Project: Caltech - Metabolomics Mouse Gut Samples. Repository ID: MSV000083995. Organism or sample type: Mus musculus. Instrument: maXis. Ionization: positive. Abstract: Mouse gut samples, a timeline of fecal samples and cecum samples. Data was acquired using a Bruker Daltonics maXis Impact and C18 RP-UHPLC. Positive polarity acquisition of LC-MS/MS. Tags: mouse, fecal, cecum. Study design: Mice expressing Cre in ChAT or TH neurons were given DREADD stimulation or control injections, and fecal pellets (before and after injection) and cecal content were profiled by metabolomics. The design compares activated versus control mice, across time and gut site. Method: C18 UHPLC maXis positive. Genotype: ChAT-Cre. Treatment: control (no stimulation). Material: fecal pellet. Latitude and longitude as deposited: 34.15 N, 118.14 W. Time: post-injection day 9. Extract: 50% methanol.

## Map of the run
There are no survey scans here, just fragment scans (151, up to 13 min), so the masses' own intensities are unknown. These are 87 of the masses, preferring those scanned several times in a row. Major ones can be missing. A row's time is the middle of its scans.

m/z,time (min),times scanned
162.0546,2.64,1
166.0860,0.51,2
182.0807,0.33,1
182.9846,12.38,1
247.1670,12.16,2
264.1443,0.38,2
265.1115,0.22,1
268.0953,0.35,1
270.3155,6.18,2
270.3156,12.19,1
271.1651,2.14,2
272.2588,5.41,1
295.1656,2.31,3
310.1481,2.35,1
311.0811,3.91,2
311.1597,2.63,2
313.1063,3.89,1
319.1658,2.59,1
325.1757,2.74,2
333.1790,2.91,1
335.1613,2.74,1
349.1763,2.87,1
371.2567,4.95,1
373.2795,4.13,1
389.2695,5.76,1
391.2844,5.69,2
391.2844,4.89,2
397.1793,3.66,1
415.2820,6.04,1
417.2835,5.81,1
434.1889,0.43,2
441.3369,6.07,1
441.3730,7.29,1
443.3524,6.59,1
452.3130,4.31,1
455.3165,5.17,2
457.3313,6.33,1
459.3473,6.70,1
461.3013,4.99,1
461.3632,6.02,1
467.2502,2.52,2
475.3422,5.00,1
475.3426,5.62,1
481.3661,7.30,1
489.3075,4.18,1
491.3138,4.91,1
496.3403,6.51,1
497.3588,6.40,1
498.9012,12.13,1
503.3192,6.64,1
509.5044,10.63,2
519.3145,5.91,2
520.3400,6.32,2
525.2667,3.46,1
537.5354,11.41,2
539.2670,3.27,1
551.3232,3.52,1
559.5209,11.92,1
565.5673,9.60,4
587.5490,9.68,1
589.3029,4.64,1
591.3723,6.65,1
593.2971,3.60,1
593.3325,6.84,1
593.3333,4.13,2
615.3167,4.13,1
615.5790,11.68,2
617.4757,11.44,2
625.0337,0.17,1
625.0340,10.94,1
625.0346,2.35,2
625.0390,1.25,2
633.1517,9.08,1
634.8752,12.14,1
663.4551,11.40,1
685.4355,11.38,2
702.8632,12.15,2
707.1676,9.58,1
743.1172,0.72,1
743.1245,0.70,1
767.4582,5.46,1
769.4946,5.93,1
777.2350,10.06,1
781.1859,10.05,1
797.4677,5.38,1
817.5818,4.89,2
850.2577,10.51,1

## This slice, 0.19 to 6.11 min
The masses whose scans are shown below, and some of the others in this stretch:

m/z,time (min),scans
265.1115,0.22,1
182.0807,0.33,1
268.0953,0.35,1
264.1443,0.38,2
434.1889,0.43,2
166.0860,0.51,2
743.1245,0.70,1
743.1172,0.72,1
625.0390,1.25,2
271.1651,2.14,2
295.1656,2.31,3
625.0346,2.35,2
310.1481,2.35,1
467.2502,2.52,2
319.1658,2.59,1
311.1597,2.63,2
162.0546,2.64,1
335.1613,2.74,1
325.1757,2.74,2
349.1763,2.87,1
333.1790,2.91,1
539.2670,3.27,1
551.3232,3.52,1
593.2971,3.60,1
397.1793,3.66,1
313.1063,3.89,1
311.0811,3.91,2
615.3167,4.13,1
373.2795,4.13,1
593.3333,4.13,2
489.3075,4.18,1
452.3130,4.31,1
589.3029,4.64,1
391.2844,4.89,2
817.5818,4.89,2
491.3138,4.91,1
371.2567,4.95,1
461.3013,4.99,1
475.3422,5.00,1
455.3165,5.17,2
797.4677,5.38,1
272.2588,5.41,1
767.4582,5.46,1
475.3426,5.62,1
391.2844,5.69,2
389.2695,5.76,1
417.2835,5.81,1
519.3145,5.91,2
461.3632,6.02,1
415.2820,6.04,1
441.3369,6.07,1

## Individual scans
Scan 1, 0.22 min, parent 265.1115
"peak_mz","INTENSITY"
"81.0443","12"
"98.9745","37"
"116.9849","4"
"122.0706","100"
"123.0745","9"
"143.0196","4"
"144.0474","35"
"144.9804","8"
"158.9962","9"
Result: Composition C12H17N4OS+; not identified further.
Annotated peaks: 81.0443 C4H5N2+; 122.0706 C6H8N3+; 144.0474 C6H10NOS+

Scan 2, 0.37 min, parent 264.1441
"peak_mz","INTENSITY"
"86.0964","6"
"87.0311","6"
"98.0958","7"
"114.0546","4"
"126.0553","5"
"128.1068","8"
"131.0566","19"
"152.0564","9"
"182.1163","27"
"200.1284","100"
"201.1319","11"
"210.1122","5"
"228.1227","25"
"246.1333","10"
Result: Likely formula C11H21NO6 ([M+H]+, ion C11H22NO6+).
Candidates for C11H21NO6 [M+H]+, with the chance of each: CC(C)CC(NCC(=O)C(O)C(O)CO)C(=O)O 0.19; CC(C)CC(NCC1(O)OCC(O)C1O)C(=O)O (in silico) 0.16; something else 0.65
Annotated peaks: 86.0964 C5H12N+; 98.0958 C6H12N+; 114.0546 C5H8NO2+; 126.0553 C6H8NO2+; 128.1068 C7H14NO+; 182.1163 C10H16NO2+; 200.1284 C10H18NO3+; 210.1122 C11H16NO3+; 228.1227 C11H18NO4+; 246.1333 C11H20NO5+

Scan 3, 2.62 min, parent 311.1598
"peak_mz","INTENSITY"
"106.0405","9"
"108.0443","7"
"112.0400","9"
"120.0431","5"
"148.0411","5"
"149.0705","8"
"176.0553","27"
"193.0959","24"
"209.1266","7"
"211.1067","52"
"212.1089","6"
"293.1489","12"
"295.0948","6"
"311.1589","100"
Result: Best ion formula, uncertain: C15H23N2O5+.
Annotated peaks: 106.0405 C7H6O+•; 108.0443 C6H6NO+; 120.0431 C7H6NO+; 149.0705 C8H9N2O+; 176.0553 C6H10NO5+; 193.0959 C10H13N2O2+; 211.1067 C10H15N2O3+; 293.1489 C15H21N2O4+; 311.1589 precursor

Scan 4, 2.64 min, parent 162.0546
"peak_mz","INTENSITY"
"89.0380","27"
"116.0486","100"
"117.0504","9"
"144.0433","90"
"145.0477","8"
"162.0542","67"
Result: Likely formula C9H7NO2 ([M+H]+, ion C9H8NO2+).
Candidates for C9H7NO2 [M+H]+, with the chance of each: 2,4-Quinolinediol, Oc1cc(O)c2ccccc2n1 0.22; 2,8-Quinolinediol, O=c1ccc2cccc(O)c2[nH]1 0.06; quinoline-2,6-diol, Oc1ccc2nc(O)ccc2c1 0.04; 7-hydroxy-1H-quinolin-2-one, O=c1ccc2ccc(O)cc2[nH]1 0.04; something else 0.64
Annotated peaks: 89.0380 C7H5+; 116.0486 C8H6N+; 144.0433 C9H6NO+; 162.0542 precursor

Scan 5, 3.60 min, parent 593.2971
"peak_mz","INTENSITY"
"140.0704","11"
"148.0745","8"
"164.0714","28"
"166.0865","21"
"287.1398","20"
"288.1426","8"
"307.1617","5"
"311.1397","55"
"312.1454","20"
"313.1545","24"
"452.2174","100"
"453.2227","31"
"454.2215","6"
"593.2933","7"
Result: Likely formula C32H40N4O7 ([M+H]+, ion C32H41N4O7+).
Annotated peaks: 140.0704 C7H10NO2+; 148.0745 C9H10NO+; 166.0865 C9H12NO2+; 287.1398 C19H17N3+•; 311.1397 C21H17N3+•; 313.1545 C18H21N2O3+; 452.2174 C25H30N3O5+; 593.2933 precursor

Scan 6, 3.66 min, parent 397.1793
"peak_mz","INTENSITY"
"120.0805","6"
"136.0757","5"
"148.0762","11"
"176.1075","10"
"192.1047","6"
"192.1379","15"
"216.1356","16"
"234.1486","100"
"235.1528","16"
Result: Best ion formula, uncertain: C19H29N2O5S+.
Annotated peaks: 120.0805 C8H10N+; 136.0757 C8H10NO+; 148.0762 C9H10NO+; 176.1075 C11H14NO+; 192.1047 C8H18NO2S+; 192.1379 C12H18NO+; 234.1486 C14H20NO2+

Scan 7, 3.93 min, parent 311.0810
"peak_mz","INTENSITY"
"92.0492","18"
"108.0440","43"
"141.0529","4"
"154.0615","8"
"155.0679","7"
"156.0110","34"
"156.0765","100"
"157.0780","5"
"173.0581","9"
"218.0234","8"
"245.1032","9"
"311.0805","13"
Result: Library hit: Sulfadimethoxine; C12H14N4O4S; [M+H]+; c1(OC)nc(NS(=O)(=O)c2ccc(N)cc2)cc(OC)n1. The isomer Sulfadoxine (COc1ncnc(NS(=O)(=O)c2ccc(N)cc2)c1OC) fits about as well.
Annotated peaks: 92.0492 C6H6N+; 108.0440 C6H6NO+; 154.0615 C6H8N3O2+; 156.0110 C6H6NO2S+; 156.0765 C6H10N3O2+; 218.0234 C6H8N3O4S+; 245.1032 C12H13N4O2+; 311.0805 precursor

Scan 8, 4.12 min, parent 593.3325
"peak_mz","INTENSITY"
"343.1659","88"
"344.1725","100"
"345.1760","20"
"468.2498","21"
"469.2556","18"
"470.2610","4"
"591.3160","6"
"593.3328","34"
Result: Likely formula C33H44N4O6 ([M+H]+, ion C33H45N4O6+).
Candidates for C33H44N4O6 [M+H]+, with the chance of each: CCC1=C(C)C(Cc2[nH]c(C=C3N=C(CC4NC(=O)C(C)C4CC)C(C)=C3CCC(=O)O)c(CCC(=O)O)c2C)NC1=O (in silico) 0.16; something else 0.84
Annotated peaks: 343.1659 C19H23N2O4+; 344.1725 C19H24N2O4+•; 593.3328 precursor

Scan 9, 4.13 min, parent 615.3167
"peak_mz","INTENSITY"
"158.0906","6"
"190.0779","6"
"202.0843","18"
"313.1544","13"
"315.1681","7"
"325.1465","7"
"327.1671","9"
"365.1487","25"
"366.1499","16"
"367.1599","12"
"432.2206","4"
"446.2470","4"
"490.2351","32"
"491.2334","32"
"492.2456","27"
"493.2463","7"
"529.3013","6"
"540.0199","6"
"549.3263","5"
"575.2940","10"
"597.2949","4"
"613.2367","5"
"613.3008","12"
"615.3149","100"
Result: Appears at about the same time as scan 8, and the two masses fit one molecule, C33H44N4O6, as [M+H]+ there and [M+Na]+ here. Tentatively Urobilinogen, CCC1=C(C)C(Cc2[nH]c(Cc3[nH]c(CC4NC(=O)C(C)=C4CC)c(C)c3CCC(=O)O)c(CCC(=O)O)c2C)NC1=O (C33H44N4O6, [M+Na]+). Likely class: Tetrapyrroles and derivatives.
Candidates for C33H44N4O6 [M+Na]+, with the chance of each: Urobilinogen, CCC1=C(C)C(Cc2[nH]c(Cc3[nH]c(CC4NC(=O)C(C)=C4CC)c(C)c3CCC(=O)O)c(CCC(=O)O)c2C)NC1=O 0.58; CCC1=C(C)C(Cc2[nH]c(Cc3[nH]c(CC4NC(=O)C(CC)=C4C)c(C)c3CCC(=O)O)c(CCC(=O)O)c2C)NC1=O 0.05; something else 0.37
Annotated peaks: 190.0779 C15H10+•; 325.1465 C12H22N4NaO5+; 327.1671 C17H24N2NaO3+; 366.1499 C14H23N4NaO6+•; 367.1599 C16H23N4O6+; 432.2206 C21H33N2NaO6+•; 446.2470 C32H32NO+; 491.2334 C32H31N2O3+; 492.2456 C26H35N3NaO5+; 575.2940 C31H42N3NaO6+•; 615.3149 precursor

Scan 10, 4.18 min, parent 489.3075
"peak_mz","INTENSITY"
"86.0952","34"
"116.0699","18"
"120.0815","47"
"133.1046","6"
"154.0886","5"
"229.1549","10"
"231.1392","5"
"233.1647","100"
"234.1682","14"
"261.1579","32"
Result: Composition C26H41N4O5+; not identified further.
Annotated peaks: 116.0699 C5H10NO2+; 229.1549 C11H21N2O3+; 233.1647 C14H21N2O+; 261.1579 C15H21N2O2+

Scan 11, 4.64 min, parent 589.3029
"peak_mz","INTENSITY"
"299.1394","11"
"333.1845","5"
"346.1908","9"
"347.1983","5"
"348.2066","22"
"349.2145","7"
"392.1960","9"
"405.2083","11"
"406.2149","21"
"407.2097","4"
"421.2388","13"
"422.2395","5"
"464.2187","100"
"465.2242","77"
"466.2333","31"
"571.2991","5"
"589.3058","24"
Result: Likely formula C33H40N4O6 ([M+H]+, ion C33H41N4O6+).
Candidates for C33H40N4O6 [M+H]+, with the chance of each: CC=C1C(=CC2=NC(=Cc3[nH]c(CC4NC(=O)C(CC)=C4C)c(C)c3CCC(=O)O)C(CCC(=O)O)=C2C)NC(=O)C1C (in silico) 0.13; something else 0.87
Annotated peaks: 299.1394 C17H19N2O3+; 333.1845 C23H25O2+; 346.1908 C22H24N3O+; 348.2066 C22H26N3O+; 349.2145 C24H29O2+; 392.1960 C23H26N3O3+; 405.2083 C29H27NO+•; 406.2149 C29H28NO+; 407.2097 C28H27N2O+; 466.2333 C26H32N3O5+; 589.3058 precursor

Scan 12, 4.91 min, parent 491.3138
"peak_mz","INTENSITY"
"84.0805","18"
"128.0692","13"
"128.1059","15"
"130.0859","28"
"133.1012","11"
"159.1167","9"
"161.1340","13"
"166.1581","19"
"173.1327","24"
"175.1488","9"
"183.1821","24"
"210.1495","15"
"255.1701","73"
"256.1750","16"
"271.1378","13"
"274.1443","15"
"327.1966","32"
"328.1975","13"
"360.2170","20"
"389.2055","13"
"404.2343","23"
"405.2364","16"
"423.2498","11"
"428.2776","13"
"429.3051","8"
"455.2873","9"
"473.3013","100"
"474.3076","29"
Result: Best ion formula, uncertain: C27H43N2O6+. A better scan would help confirm this.
Annotated peaks: 84.0805 C5H10N+; 128.1059 C7H14NO+; 130.0859 C6H12NO2+; 133.1012 C10H13+; 159.1167 C12H15+; 166.1581 C11H20N+; 173.1327 C13H17+; 255.1701 C13H23N2O3+; 274.1443 C16H20NO3+; 327.1966 C24H25N+•; 360.2170 C21H30NO4+; 389.2055 C21H29N2O5+; 404.2343 C27H32O3+•; 405.2364 C22H33N2O5+; 428.2776 C26H38NO4+; 455.2873 C27H39N2O4+; 473.3013 C27H41N2O5+

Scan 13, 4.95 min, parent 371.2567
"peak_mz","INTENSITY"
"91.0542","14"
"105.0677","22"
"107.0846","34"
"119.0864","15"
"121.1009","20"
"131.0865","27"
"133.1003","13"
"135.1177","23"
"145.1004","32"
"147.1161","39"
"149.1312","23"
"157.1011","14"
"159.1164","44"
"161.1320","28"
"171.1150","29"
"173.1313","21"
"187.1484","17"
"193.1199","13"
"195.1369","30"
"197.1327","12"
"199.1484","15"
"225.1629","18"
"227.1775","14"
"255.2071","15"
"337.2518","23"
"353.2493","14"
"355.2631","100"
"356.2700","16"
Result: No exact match. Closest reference: 1beta,3alpha,7alpha-Trihydroxy-5beta-cholan-24-oic Acid, CC(CCC(=O)O)C1CCC2C3C(O)CC4CC(O)CC(O)C4(C)C3CCC12C ([M+H-2H2O]+ 373.2737), shifted by -2.0157 (-H2). 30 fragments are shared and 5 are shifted. That gives C24H35O3+. The scaffold is a hypothesis.
Annotated peaks: 107.0846 C8H11+; 121.1009 C9H13+; 133.1003 C10H13+; 145.1004 C11H13+; 147.1161 C11H15+; 149.1312 C11H17+; 157.1011 C12H13+; 159.1164 C12H15+; 161.1320 C12H17+; 173.1313 C13H17+; 187.1484 C14H19+; 195.1369 C12H19O2+; 197.1327 C15H17+; 199.1484 C15H19+; 225.1629 C17H21+

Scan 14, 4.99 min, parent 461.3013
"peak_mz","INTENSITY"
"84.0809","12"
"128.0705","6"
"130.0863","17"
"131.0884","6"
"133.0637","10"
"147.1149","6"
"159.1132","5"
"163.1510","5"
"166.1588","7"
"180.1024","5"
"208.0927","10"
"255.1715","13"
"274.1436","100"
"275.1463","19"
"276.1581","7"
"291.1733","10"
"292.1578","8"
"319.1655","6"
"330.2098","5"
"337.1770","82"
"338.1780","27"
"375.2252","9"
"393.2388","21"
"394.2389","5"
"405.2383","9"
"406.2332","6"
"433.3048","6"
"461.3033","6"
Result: Likely formula C26H40N2O5 ([M+H]+, ion C26H41N2O5+).
Annotated peaks: 84.0809 C5H10N+; 128.0705 C6H10NO2+; 130.0863 C6H12NO2+; 133.0637 C9H9O+; 159.1132 C7H15N2O2+; 166.1588 C11H20N+; 180.1024 C10H14NO2+; 274.1436 C16H20NO3+; 276.1581 C16H22NO3+; 319.1655 C17H23N2O4+; 375.2252 C21H31N2O4+; 393.2388 C21H33N2O5+; 405.2383 C22H33N2O5+; 433.3048 C25H41N2O4+; 461.3033 precursor

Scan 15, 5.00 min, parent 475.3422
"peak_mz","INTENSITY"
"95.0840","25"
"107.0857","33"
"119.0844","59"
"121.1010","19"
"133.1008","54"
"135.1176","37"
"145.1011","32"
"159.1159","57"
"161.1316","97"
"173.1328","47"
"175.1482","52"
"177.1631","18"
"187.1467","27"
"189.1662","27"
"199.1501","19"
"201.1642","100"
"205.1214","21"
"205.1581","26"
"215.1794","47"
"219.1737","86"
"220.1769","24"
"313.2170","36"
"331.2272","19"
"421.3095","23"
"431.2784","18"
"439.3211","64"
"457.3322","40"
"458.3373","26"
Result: Composition C29H47O5+; not identified further.
Annotated peaks: 107.0857 C8H11+; 119.0844 C9H11+; 121.1010 C9H13+; 133.1008 C10H13+; 145.1011 C11H13+; 159.1159 C12H15+; 161.1316 C12H17+; 173.1328 C13H17+; 175.1482 C13H19+; 177.1631 C13H21+; 187.1467 C14H19+; 201.1642 C15H21+; 205.1214 C13H17O2+; 205.1581 C14H21O+; 215.1794 C16H23+; 219.1737 C15H23O+; 331.2272 C21H31O3+; 421.3095 C29H41O2+; 431.2784 C26H39O5+; 439.3211 C29H43O3+; 458.3373 C29H46O4+•

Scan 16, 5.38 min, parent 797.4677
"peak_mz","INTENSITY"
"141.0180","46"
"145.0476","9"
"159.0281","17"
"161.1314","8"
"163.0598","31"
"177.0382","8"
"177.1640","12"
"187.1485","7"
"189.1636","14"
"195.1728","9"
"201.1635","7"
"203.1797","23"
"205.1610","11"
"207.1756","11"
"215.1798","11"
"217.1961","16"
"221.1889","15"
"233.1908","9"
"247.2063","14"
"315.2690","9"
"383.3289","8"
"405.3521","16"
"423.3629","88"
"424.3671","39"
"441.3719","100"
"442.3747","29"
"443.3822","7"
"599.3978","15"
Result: Tentatively Soyasaponin III, CC1(C)CC(O)C2(C)CCC3(C)C(=CCC4C5(C)CCC(OC6OC(C(=O)O)C(O)C(O)C6OC6OC(CO)C(O)C(O)C6O)C(C)(CO)C5CCC43C)C2C1 or a related isomer (C42H68O14, [M+H]+). Likely class: Prenol lipids.
Annotated peaks: 141.0180 C6H5O4+; 159.0281 C6H7O5+; 161.1314 C12H17+; 163.0598 C6H11O5+; 177.0382 C6H9O6+; 177.1640 C13H21+; 187.1485 C14H19+; 189.1636 C14H21+; 201.1635 C15H21+; 203.1797 C15H23+; 215.1798 C16H23+; 221.1889 C15H25O+; 383.3289 C27H43O+; 405.3521 C30H45+; 423.3629 C30H47O+; 441.3719 C30H49O2+; 599.3978 C29H59O12+

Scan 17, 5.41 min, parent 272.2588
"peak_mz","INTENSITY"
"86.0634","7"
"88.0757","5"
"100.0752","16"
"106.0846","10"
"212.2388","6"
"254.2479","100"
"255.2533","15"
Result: Likely formula C16H33NO2 ([M+H]+, ion C16H34NO2+).
Candidates for C16H33NO2 [M+H]+, with the chance of each: CCCCCCCCCCCCN1CCOC(O)C1 (in silico) 0.11; something else 0.89
Annotated peaks: 88.0757 C4H10NO+; 100.0752 C5H10NO+; 254.2479 C16H32NO+

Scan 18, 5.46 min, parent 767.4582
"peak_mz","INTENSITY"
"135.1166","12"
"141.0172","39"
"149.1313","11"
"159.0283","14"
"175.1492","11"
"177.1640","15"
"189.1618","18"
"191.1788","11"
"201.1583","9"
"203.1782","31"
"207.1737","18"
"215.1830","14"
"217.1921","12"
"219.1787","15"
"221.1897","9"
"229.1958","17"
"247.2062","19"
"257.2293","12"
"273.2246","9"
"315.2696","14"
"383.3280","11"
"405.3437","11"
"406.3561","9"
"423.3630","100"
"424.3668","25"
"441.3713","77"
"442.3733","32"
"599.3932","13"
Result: Composition C41H67O13+; not identified further.

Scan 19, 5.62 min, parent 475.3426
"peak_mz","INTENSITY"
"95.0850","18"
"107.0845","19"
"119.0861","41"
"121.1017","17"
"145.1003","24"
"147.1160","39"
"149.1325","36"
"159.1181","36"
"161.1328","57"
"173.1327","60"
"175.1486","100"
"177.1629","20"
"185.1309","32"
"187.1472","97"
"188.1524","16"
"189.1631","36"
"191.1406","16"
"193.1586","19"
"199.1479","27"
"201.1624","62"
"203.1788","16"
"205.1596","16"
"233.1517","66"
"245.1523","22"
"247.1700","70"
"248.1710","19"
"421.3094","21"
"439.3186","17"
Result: Likely formula C29H46O5 ([M+H]+, ion C29H47O5+).
Annotated peaks: 95.0850 C7H11+; 107.0845 C8H11+; 119.0861 C9H11+; 121.1017 C9H13+; 145.1003 C11H13+; 147.1160 C11H15+; 149.1325 C11H17+; 161.1328 C12H17+; 173.1327 C13H17+; 175.1486 C13H19+; 177.1629 C13H21+; 187.1472 C14H19+; 189.1631 C14H21+; 193.1586 C13H21O+; 199.1479 C15H19+; 201.1624 C15H21+; 203.1788 C15H23+; 245.1523 C16H21O2+; 421.3094 C29H41O2+; 439.3186 C29H43O3+

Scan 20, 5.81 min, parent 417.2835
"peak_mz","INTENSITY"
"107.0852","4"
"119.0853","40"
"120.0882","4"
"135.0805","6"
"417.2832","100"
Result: Best ion formula, uncertain: C20H42NaO7+. This ion alone may not settle the call.
Annotated peaks: 107.0852 C8H11+; 119.0853 C9H11+; 135.0805 C9H11O+; 417.2832 precursor

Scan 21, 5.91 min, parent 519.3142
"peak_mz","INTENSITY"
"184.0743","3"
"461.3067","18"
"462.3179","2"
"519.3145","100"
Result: Tentatively CCCCCCCCOCCOCCOCCOCCOCCOCCOCCOCC(=O)O (C24H48O10, [M+Na]+).
Candidates for C24H48O10 [M+Na]+, with the chance of each: CCCCCCCCOCCOCCOCCOCCOCCOCCOCCOCC(=O)O 0.59; something else 0.41
Annotated peaks: 461.3067 C22H46NaO8+; 519.3145 precursor

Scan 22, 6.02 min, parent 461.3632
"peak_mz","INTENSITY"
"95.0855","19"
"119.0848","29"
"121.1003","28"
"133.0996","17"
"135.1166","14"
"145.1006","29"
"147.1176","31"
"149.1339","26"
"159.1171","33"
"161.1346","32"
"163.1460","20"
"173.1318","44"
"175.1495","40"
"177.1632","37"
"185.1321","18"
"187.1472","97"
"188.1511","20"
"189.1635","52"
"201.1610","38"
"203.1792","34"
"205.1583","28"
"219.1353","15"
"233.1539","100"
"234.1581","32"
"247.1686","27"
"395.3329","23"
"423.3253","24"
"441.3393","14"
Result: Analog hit: Platanic acid | CC(=O)C1CCC2(C(=O)O)CCC3(C)C(CCC4C5(C)CCC(O)C(C)(C)C5CCC43C)C12 | [M+H]+ | delta +2.0157 | +H2. (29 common, 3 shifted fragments) So [M+H]+ of C29H48O4. The link is tentative.
Annotated peaks: 95.0855 C7H11+; 119.0848 C9H11+; 121.1003 C9H13+; 135.1166 C10H15+; 145.1006 C11H13+; 159.1171 C12H15+; 173.1318 C13H17+; 177.1632 C13H21+; 185.1321 C14H17+; 187.1472 C14H19+; 189.1635 C14H21+; 203.1792 C15H23+; 205.1583 C14H21O+; 233.1539 C15H21O2+

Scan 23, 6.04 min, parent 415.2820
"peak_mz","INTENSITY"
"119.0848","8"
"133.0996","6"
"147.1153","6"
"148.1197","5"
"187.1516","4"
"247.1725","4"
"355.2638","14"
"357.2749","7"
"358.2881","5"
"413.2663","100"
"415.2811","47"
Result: Composition C24H40NaO4+; not identified further.

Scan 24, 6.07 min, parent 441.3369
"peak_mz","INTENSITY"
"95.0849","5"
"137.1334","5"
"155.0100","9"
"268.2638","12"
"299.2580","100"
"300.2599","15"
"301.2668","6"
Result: Best ion formula, uncertain: C29H45O3+. This ion alone may not settle the call.
Annotated peaks: 95.0849 C7H11+; 299.2580 C18H35O3+

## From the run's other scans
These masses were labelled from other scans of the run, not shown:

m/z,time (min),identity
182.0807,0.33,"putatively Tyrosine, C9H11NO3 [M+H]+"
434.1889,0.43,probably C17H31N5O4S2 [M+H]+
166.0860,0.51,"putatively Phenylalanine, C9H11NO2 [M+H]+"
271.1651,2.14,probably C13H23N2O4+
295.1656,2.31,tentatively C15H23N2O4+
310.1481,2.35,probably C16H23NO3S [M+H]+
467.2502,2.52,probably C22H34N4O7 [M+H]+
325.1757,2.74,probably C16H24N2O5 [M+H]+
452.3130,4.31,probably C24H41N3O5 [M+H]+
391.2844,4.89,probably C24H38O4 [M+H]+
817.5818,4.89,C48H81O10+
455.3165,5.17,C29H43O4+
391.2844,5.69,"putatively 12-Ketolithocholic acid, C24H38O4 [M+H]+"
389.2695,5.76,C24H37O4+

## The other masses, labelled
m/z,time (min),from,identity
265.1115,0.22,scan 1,C12H17N4OS+
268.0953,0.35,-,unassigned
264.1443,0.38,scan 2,probably C11H21NO6 [M+H]+
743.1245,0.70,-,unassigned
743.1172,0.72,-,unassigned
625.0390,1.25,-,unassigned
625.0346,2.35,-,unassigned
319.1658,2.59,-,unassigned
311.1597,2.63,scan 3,tentatively C15H23N2O5+
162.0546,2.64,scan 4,probably C9H7NO2 [M+H]+
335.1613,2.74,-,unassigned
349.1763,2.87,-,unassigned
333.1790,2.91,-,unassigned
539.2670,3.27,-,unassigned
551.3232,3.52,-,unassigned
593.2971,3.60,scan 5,probably C32H40N4O7 [M+H]+
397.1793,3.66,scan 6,tentatively C19H29N2O5S+
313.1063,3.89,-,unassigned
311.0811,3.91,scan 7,"putatively Sulfadimethoxine or an isomer, C12H14N4O4S [M+H]+, often an added standard"
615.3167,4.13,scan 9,"tentatively Urobilinogen, C33H44N4O6 [M+Na]+"
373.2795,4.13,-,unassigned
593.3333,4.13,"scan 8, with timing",probably [M+H]+ of the molecule that gives 615.3167 (tentatively Urobilinogen)
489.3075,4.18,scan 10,C26H41N4O5+
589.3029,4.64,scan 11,probably C33H40N4O6 [M+H]+
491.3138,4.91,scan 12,tentatively C27H43N2O6+
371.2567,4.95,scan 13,C24H35O3+
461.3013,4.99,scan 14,probably C26H40N2O5 [M+H]+
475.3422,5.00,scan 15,C29H47O5+
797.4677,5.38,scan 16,"tentatively Soyasaponin III or an isomer, C42H68O14 [M+H]+"
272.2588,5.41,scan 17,probably C16H33NO2 [M+H]+
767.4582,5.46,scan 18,probably C41H67O13+
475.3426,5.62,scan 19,probably C29H46O5 [M+H]+
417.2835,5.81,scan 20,tentatively C20H42NaO7+
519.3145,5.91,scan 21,"tentatively CCCCCCCCOCCOCCOCCOCCOCCOCCOCCOCC(=O)O, C24H48O10 [M+Na]+, usually a lab contaminant"
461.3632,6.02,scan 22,probably C29H48O4 [M+H]+
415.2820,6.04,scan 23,probably C24H40NaO4+
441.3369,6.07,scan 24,tentatively C29H45O3+

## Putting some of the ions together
- At 4.13 min, 2 masses probably come from one molecule, tentatively Urobilinogen (C33H44N4O6): 615.3167 [M+Na]+ and 593.3333 [M+H]+.